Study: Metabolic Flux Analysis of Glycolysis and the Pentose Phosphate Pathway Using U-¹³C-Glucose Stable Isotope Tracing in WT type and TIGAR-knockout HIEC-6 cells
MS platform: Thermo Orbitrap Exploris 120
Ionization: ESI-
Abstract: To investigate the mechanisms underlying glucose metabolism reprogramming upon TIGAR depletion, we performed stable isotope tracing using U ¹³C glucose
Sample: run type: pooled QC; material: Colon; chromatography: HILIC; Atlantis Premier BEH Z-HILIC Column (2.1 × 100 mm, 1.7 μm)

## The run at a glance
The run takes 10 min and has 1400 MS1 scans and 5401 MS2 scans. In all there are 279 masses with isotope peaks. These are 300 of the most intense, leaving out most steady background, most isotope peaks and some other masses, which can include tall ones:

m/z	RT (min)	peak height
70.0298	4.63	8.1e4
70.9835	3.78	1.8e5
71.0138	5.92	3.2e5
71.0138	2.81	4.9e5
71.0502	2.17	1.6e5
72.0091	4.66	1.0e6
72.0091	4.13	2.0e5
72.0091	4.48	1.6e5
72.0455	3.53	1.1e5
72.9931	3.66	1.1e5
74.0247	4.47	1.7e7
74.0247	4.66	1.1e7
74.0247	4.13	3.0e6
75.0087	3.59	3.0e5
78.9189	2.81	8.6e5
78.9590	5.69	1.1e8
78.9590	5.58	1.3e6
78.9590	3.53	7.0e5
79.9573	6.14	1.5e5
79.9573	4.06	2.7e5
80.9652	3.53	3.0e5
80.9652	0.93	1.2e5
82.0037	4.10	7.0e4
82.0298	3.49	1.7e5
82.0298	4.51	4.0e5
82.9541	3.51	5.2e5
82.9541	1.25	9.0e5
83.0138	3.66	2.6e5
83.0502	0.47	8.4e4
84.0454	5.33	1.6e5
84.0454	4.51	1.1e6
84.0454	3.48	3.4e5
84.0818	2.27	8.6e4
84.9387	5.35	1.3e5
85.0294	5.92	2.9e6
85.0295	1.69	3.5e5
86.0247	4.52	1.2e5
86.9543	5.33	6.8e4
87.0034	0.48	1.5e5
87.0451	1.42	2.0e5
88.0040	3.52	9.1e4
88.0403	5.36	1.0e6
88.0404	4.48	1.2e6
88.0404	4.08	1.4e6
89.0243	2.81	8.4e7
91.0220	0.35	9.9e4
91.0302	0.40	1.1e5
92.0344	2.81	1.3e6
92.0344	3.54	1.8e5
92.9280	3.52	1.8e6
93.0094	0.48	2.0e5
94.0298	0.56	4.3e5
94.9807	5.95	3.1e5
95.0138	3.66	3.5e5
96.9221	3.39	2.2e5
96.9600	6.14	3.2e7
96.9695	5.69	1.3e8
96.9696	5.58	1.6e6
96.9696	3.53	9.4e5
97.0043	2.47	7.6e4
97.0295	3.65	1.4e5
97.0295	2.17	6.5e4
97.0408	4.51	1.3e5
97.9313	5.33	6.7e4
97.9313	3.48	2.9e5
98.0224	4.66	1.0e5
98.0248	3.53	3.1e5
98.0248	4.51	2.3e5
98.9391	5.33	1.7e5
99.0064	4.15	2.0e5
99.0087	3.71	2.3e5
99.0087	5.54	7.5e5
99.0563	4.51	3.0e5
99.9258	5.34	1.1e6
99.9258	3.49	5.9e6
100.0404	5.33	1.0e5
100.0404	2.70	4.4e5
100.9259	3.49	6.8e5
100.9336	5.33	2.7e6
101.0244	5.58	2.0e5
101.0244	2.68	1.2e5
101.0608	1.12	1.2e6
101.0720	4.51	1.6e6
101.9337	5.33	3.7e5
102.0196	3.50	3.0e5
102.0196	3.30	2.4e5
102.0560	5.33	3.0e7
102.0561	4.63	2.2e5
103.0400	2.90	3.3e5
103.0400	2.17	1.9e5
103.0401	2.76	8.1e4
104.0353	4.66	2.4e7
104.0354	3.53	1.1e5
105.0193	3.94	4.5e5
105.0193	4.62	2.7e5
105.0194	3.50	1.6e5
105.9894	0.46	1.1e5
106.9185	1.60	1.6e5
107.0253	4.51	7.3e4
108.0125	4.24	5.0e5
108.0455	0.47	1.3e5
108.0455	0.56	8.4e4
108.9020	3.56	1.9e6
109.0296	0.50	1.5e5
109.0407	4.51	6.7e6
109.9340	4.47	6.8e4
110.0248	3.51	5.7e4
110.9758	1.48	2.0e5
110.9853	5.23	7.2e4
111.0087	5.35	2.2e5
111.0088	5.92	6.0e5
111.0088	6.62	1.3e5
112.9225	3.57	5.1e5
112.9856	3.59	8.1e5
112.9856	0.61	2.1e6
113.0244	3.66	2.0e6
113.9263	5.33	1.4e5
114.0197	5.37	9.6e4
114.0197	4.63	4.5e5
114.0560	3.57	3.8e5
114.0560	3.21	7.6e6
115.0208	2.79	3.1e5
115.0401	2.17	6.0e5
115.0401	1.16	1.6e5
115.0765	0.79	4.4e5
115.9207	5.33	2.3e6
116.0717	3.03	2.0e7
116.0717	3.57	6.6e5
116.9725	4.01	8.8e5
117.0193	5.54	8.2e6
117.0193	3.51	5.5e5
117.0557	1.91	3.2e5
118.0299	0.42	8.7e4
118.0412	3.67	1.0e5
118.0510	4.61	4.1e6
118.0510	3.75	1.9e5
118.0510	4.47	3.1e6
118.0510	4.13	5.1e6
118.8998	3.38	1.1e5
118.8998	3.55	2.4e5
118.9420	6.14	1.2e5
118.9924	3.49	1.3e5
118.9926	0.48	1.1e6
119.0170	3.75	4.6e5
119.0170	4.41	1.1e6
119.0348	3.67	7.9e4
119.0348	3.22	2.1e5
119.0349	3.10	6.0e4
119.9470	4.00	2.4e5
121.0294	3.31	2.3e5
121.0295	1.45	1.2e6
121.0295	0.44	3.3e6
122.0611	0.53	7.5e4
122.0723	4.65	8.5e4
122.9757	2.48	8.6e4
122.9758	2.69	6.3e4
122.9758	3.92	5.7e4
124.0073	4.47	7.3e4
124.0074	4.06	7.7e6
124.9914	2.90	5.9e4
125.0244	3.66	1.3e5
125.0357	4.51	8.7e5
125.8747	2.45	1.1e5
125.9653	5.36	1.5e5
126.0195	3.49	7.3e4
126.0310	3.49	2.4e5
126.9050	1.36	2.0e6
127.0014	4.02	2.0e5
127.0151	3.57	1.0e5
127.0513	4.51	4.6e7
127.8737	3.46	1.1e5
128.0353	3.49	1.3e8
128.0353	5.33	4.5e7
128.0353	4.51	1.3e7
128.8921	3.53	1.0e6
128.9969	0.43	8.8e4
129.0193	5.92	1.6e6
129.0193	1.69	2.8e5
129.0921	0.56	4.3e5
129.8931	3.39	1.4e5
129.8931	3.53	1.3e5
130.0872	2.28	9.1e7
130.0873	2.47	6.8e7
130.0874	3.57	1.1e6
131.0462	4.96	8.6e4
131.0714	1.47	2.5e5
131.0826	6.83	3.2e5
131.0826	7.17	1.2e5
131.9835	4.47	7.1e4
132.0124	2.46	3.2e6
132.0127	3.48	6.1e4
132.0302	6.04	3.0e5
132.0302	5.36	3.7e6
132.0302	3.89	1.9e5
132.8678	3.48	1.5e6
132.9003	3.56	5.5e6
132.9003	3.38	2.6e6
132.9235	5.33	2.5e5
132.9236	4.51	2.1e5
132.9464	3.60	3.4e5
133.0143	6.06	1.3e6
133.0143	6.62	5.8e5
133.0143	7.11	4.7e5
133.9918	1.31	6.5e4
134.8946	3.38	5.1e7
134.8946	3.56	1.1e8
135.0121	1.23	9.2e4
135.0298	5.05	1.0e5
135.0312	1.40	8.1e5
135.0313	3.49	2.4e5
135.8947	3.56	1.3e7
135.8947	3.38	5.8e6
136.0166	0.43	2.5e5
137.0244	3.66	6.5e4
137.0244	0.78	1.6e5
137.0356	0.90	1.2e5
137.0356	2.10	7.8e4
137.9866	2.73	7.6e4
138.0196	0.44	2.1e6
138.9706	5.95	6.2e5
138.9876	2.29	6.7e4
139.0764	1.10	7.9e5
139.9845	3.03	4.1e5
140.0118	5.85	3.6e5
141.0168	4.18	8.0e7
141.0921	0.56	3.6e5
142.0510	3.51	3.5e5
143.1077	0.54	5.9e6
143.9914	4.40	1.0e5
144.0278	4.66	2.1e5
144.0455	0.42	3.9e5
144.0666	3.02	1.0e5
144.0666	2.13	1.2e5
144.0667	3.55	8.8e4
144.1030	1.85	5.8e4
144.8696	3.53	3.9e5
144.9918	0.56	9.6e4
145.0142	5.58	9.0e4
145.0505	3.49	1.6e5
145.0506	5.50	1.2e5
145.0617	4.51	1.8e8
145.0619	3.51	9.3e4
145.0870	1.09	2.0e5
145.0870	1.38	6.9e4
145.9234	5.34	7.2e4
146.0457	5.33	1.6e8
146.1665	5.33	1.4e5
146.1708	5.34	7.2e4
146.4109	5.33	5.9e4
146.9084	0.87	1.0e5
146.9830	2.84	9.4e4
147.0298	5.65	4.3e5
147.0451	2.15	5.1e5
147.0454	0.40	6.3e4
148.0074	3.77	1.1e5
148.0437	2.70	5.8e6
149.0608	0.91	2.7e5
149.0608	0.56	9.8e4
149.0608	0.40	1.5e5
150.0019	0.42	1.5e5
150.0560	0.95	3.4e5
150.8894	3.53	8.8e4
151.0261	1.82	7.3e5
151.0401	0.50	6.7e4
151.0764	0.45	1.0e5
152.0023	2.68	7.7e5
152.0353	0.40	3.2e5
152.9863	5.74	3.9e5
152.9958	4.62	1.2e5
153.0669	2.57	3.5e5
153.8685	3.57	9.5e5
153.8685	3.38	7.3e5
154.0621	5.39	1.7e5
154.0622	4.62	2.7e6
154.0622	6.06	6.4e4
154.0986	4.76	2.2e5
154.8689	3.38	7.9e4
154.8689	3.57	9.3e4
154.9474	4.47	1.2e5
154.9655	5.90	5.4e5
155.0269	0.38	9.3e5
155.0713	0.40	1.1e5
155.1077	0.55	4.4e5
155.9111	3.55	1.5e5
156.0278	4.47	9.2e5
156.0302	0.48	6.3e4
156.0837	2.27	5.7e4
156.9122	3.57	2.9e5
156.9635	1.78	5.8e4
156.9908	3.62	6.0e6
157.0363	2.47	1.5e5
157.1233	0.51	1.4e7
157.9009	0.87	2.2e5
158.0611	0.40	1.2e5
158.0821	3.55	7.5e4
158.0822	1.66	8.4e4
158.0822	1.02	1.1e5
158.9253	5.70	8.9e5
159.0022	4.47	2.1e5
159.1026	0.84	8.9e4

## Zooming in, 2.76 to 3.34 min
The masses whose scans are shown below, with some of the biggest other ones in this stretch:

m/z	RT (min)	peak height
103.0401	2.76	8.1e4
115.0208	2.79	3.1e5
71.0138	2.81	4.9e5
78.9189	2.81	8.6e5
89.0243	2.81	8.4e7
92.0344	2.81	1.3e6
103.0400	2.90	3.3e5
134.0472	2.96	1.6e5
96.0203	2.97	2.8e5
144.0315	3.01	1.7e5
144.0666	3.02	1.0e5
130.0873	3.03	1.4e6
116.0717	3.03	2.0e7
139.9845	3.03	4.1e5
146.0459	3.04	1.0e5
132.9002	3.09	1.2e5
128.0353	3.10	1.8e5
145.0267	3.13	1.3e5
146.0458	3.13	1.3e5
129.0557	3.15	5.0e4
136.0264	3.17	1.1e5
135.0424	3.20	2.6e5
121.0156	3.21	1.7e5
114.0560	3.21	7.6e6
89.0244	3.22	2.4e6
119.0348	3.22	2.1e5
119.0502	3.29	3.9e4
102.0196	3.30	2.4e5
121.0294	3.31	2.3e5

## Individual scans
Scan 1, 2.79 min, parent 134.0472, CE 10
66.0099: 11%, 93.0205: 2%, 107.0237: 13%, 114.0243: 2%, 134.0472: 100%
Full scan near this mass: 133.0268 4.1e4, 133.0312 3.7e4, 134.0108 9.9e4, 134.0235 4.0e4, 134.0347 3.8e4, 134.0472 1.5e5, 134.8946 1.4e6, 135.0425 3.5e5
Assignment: The ion is C5H4N5-.

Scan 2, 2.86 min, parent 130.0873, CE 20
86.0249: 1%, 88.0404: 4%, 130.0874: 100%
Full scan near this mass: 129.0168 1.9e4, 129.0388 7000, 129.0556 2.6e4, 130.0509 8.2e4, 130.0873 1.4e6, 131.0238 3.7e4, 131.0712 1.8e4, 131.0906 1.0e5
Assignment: The ion is C6H12NO2-.
Assigned peaks:
  86.0249 = C3H4NO2- loss of C3H8
  88.0404 = C3H6NO2- loss of C3H6
  130.0874 = C6H12NO2- (precursor)

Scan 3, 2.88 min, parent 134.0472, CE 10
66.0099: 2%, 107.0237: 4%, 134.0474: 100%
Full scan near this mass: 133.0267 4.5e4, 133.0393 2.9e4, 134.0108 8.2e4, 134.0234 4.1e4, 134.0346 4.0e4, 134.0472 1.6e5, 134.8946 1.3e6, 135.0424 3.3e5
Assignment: The ion is C5H4N5-.

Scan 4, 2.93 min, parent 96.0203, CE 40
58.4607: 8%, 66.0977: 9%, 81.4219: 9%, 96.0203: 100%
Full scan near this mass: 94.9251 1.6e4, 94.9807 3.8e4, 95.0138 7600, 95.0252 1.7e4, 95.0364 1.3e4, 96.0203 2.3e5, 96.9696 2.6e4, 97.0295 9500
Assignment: The ion is C3H2N3O-. A better scan would help confirm this.

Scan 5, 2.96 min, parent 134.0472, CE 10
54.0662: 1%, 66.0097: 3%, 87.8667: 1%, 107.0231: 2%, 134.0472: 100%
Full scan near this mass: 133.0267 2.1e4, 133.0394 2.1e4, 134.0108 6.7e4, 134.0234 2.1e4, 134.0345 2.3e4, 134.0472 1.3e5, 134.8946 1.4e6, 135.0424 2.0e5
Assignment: The ion is C5H4N5-.

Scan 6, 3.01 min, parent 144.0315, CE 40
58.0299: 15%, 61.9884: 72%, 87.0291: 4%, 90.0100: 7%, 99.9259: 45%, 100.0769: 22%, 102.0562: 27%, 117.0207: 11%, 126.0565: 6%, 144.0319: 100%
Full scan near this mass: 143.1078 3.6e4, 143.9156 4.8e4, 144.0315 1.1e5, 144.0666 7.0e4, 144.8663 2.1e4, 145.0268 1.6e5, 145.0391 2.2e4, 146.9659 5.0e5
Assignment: Best ion formula, uncertain: C6H2N5-. Some main peaks are unassigned, so the spectrum may be mixed. The spectrum may be mixed.

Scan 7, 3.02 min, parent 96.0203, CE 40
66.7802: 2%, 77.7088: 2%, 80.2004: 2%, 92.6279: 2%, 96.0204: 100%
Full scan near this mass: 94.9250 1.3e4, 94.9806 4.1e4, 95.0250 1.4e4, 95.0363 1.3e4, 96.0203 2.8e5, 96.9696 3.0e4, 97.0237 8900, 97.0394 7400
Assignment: The ion is C3H2N3O-. A better scan would help confirm this.

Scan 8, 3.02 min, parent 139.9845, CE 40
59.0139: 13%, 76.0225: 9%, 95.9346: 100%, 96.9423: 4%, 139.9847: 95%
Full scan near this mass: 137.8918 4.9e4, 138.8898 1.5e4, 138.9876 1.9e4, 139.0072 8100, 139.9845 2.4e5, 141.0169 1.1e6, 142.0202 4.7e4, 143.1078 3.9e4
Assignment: [M-H]- of C2H7NO2S2; best candidate, uncertain: [hydroxysulfonothioyl(methyl)amino]methane, CN(C)S(=O)(O)=S.
Structure candidates for C2H7NO2S2 [M-H]-, most likely first:
  [hydroxysulfonothioyl(methyl)amino]methane, CN(C)S(=O)(O)=S 0.51
  Thiotaurine, NCCS(=O)(O)=S 0.12
  (hydroxysulfonothioylamino)ethane, CCNS(=O)(O)=S 0.04
  other 0.33
Assigned peaks:
  59.0139 = C2H3O2- loss of H3NS2
  76.0225 = C2H6NS- loss of O2S
  139.9847 = C2H6NO2S2- (precursor)

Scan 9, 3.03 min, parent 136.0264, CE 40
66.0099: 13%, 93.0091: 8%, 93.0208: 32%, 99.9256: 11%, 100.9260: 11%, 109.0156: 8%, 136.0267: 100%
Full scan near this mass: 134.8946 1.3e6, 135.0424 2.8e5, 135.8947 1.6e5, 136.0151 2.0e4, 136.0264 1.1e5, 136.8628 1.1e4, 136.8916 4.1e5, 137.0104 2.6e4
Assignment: Ion C4H2N5O-, likely [M-H]- of C4H3N5O; structure open.

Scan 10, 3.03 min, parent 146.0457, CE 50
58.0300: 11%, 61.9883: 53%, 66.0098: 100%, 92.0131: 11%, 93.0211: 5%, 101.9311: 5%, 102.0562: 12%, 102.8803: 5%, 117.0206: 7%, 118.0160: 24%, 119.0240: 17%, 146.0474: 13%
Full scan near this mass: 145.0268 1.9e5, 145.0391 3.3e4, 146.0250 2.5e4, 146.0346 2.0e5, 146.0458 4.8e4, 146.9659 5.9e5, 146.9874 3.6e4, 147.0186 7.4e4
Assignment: The ion is C5H8NO4-. The spectrum may be mixed.

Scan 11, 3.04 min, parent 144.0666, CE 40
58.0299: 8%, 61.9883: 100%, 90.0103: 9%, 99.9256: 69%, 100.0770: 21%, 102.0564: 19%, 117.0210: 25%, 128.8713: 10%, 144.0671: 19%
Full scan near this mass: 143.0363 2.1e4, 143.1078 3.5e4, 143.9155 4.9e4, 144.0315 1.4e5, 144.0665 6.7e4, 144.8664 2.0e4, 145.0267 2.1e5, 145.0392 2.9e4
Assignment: The ion is C6H10NO3-.
Assigned peaks:
  58.0299 = C2H4NO- loss of C4H6O2
  100.0770 = C5H10NO- loss of CO2
  102.0564 = C4H8NO2- loss of C2H2O
  144.0671 = C6H10NO3- (precursor)

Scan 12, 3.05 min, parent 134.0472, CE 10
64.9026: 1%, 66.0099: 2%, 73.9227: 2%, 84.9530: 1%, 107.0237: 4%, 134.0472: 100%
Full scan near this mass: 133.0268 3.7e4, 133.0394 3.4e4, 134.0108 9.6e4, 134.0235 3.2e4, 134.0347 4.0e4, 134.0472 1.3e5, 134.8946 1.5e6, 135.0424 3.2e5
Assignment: The ion is C5H4N5-.

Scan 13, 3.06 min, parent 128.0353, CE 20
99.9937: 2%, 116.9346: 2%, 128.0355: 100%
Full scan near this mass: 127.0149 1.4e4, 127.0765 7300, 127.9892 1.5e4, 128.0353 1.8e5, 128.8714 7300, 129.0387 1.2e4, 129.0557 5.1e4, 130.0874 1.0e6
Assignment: Best ion formula, uncertain: C5H6NO3-. A better scan would help confirm this.

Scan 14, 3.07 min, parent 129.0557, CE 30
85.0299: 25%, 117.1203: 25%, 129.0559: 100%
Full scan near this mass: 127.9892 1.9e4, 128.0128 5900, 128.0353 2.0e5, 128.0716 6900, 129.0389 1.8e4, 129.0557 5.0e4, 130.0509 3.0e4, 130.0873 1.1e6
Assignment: The ion is C6H9O3-. A better scan would help confirm this.

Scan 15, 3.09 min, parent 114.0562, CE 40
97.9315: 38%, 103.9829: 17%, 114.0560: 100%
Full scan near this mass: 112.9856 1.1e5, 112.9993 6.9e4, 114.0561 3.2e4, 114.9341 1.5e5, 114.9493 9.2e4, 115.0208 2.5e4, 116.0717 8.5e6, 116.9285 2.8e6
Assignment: The ion is C5H8NO2-. A better scan would help confirm this.

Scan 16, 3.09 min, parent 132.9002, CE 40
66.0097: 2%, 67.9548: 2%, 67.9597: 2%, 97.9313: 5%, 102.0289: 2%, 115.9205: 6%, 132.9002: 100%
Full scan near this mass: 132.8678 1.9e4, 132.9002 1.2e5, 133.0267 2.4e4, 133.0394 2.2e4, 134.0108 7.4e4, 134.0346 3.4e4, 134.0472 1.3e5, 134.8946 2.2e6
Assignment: Reads as inorganic or metal-containing ion.

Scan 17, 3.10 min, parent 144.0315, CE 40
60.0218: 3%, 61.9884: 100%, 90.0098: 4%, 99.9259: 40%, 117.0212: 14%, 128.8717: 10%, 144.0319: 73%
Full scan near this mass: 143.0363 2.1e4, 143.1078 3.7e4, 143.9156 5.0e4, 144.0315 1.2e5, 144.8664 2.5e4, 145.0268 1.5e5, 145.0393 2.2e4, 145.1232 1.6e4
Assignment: Best ion formula, uncertain: C6H2N5-. Some main peaks are unassigned, so the spectrum may be mixed.

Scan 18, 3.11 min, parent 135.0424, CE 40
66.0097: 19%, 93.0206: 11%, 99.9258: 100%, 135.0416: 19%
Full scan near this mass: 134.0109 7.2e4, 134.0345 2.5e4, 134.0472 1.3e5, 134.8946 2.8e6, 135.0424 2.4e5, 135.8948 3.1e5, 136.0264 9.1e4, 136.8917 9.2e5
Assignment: The ion is C4H3N6-. A better scan would help confirm this. The spectrum may be mixed.

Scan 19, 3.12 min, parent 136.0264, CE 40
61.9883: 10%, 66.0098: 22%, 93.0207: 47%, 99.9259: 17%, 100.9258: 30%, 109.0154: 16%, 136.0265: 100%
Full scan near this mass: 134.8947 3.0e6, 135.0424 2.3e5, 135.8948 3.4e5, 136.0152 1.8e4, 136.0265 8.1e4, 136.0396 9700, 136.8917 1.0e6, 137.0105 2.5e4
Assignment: The ion is C4H2N5O-.

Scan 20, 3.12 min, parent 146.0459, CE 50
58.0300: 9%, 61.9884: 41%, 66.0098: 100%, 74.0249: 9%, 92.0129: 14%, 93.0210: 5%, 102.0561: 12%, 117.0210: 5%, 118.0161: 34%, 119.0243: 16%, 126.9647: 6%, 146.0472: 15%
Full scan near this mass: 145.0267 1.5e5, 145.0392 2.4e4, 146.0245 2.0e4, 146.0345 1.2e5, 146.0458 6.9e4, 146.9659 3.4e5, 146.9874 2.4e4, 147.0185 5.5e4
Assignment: The ion is C5H8NO4-. The spectrum may be mixed.

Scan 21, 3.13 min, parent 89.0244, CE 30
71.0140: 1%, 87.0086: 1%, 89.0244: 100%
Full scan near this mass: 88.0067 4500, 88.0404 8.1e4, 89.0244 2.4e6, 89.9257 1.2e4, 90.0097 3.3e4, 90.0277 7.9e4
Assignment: Best ion formula, uncertain: C3H5O3-. Possibly formed in the source.
Assigned peaks:
  71.0140 = C3H3O2- loss of H2O
  89.0244 = C3H5O3- (precursor)

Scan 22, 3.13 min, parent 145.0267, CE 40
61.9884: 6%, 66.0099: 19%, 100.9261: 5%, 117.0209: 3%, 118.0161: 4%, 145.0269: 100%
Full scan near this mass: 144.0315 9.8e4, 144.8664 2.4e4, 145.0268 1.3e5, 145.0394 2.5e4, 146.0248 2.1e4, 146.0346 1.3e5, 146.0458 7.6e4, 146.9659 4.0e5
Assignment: The ion is C5HN6-.

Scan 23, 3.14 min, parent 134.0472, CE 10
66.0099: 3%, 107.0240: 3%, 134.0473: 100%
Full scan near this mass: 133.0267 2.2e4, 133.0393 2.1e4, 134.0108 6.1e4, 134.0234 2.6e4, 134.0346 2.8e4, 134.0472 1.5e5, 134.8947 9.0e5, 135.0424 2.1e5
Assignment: The ion is C5H4N5-.

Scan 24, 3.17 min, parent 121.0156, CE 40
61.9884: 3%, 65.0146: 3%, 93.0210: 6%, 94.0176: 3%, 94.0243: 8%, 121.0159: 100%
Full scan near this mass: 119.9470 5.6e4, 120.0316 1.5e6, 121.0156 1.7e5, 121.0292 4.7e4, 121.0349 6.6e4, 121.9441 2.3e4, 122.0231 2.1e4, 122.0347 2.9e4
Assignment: Best ion formula, uncertain: C4HN4O-.

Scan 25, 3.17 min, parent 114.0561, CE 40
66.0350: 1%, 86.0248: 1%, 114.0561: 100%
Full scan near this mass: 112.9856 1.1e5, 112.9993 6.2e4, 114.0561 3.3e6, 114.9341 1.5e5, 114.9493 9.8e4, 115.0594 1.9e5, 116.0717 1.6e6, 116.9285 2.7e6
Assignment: The ion is C5H8NO2-. Likely class: Carboxylic acids and derivatives.
Assigned peaks:
  66.0350 = C4H4N- loss of CH4O2
  86.0248 = C3H4NO2- loss of C2H4
  114.0561 = C5H8NO2- (precursor)

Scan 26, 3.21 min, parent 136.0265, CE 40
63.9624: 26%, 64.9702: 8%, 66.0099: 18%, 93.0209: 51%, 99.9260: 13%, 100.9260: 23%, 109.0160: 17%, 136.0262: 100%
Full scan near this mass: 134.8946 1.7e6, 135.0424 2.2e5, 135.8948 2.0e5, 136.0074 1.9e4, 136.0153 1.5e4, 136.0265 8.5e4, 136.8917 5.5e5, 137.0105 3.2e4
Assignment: Ion C4H2N5O-, likely [M-H]- of C4H3N5O; structure open.

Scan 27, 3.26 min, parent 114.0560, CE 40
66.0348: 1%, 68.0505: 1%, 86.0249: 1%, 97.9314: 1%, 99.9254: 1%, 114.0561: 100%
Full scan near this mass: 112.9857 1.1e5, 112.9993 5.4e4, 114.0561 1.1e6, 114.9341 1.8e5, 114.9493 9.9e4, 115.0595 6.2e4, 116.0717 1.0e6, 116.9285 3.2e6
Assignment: The ion is C5H8NO2-.
Assigned peaks:
  66.0348 = C4H4N- loss of CH4O2
  68.0505 = C4H6N- loss of CH2O2
  86.0249 = C3H4NO2- loss of C2H4
  114.0561 = C5H8NO2- (precursor)

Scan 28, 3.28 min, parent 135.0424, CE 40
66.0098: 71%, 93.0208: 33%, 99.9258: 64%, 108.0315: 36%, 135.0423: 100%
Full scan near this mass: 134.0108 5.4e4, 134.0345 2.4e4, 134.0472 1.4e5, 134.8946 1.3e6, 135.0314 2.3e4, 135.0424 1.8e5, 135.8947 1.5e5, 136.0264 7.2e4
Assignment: Ion C4H3N6-, likely [M-H]- of C4H4N6; structure open.
Structure candidates for C4H4N6 [M-H]-, most likely first:
  [1,2,4]triazolo[1,5-a][1,3,5]triazin-7-amine, Nc1ncnc2ncnn12 0.05
  4,6-diamino-1,3,5-triazine-2-carbonitrile, N#Cc1nc(N)nc(N)n1 0.05
  N=c1nc2nc[nH]nc-2[nH]1 (in silico) 0.03
  other 0.87

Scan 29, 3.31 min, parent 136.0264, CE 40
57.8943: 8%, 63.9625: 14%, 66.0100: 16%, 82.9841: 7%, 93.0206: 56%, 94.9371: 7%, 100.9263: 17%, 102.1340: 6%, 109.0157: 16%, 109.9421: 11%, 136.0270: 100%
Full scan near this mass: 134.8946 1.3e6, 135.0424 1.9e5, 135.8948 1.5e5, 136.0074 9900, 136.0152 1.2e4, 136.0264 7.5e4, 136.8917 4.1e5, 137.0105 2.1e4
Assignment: Ion C4H2N5O-, likely [M-H]- of C4H3N5O; structure open.

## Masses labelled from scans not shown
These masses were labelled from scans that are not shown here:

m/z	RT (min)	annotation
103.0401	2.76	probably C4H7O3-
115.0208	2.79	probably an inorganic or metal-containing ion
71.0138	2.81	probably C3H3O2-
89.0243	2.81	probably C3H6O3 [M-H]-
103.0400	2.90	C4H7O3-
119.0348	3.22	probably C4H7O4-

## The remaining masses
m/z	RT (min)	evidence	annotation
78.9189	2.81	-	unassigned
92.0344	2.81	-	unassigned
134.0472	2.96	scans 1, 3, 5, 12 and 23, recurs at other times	C5H4N5- (perhaps background, or a peak's tail)
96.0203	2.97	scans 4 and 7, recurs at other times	probably C3H2N3O- (perhaps background, or a peak's tail)
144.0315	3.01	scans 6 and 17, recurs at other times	tentatively C6H2N5- (the spectrum may be mixed) (perhaps background, or a peak's tail)
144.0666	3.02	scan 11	C6H10NO3-
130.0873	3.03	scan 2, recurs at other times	C6H12NO2- (perhaps background, or a peak's tail)
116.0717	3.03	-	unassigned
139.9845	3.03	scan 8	tentatively [hydroxysulfonothioyl(methyl)amino]methane, C2H7NO2S2 [M-H]-
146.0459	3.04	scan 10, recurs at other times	probably C5H8NO4- (the spectrum may be mixed) (perhaps background, or a peak's tail)
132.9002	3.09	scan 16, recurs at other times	probably an inorganic or metal-containing ion (perhaps background, or a peak's tail)
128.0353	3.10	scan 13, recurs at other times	tentatively C5H6NO3- (perhaps background, or a peak's tail)
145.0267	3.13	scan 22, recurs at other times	probably C5HN6- (perhaps background, or a peak's tail)
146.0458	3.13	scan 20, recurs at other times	probably C5H8NO4- (the spectrum may be mixed) (perhaps background, or a peak's tail)
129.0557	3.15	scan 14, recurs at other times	probably C6H9O3- (perhaps background, or a peak's tail)
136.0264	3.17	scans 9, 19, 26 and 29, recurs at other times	probably C4H3N5O [M-H]- (perhaps background, or a peak's tail)
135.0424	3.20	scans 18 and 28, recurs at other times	probably C4H4N6 [M-H]- (perhaps background, or a peak's tail)
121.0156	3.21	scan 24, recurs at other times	tentatively C4HN4O- (perhaps background, or a peak's tail)
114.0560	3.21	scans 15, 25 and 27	probably C5H8NO2-
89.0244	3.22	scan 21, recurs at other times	tentatively C3H5O3- (perhaps background, or a peak's tail)
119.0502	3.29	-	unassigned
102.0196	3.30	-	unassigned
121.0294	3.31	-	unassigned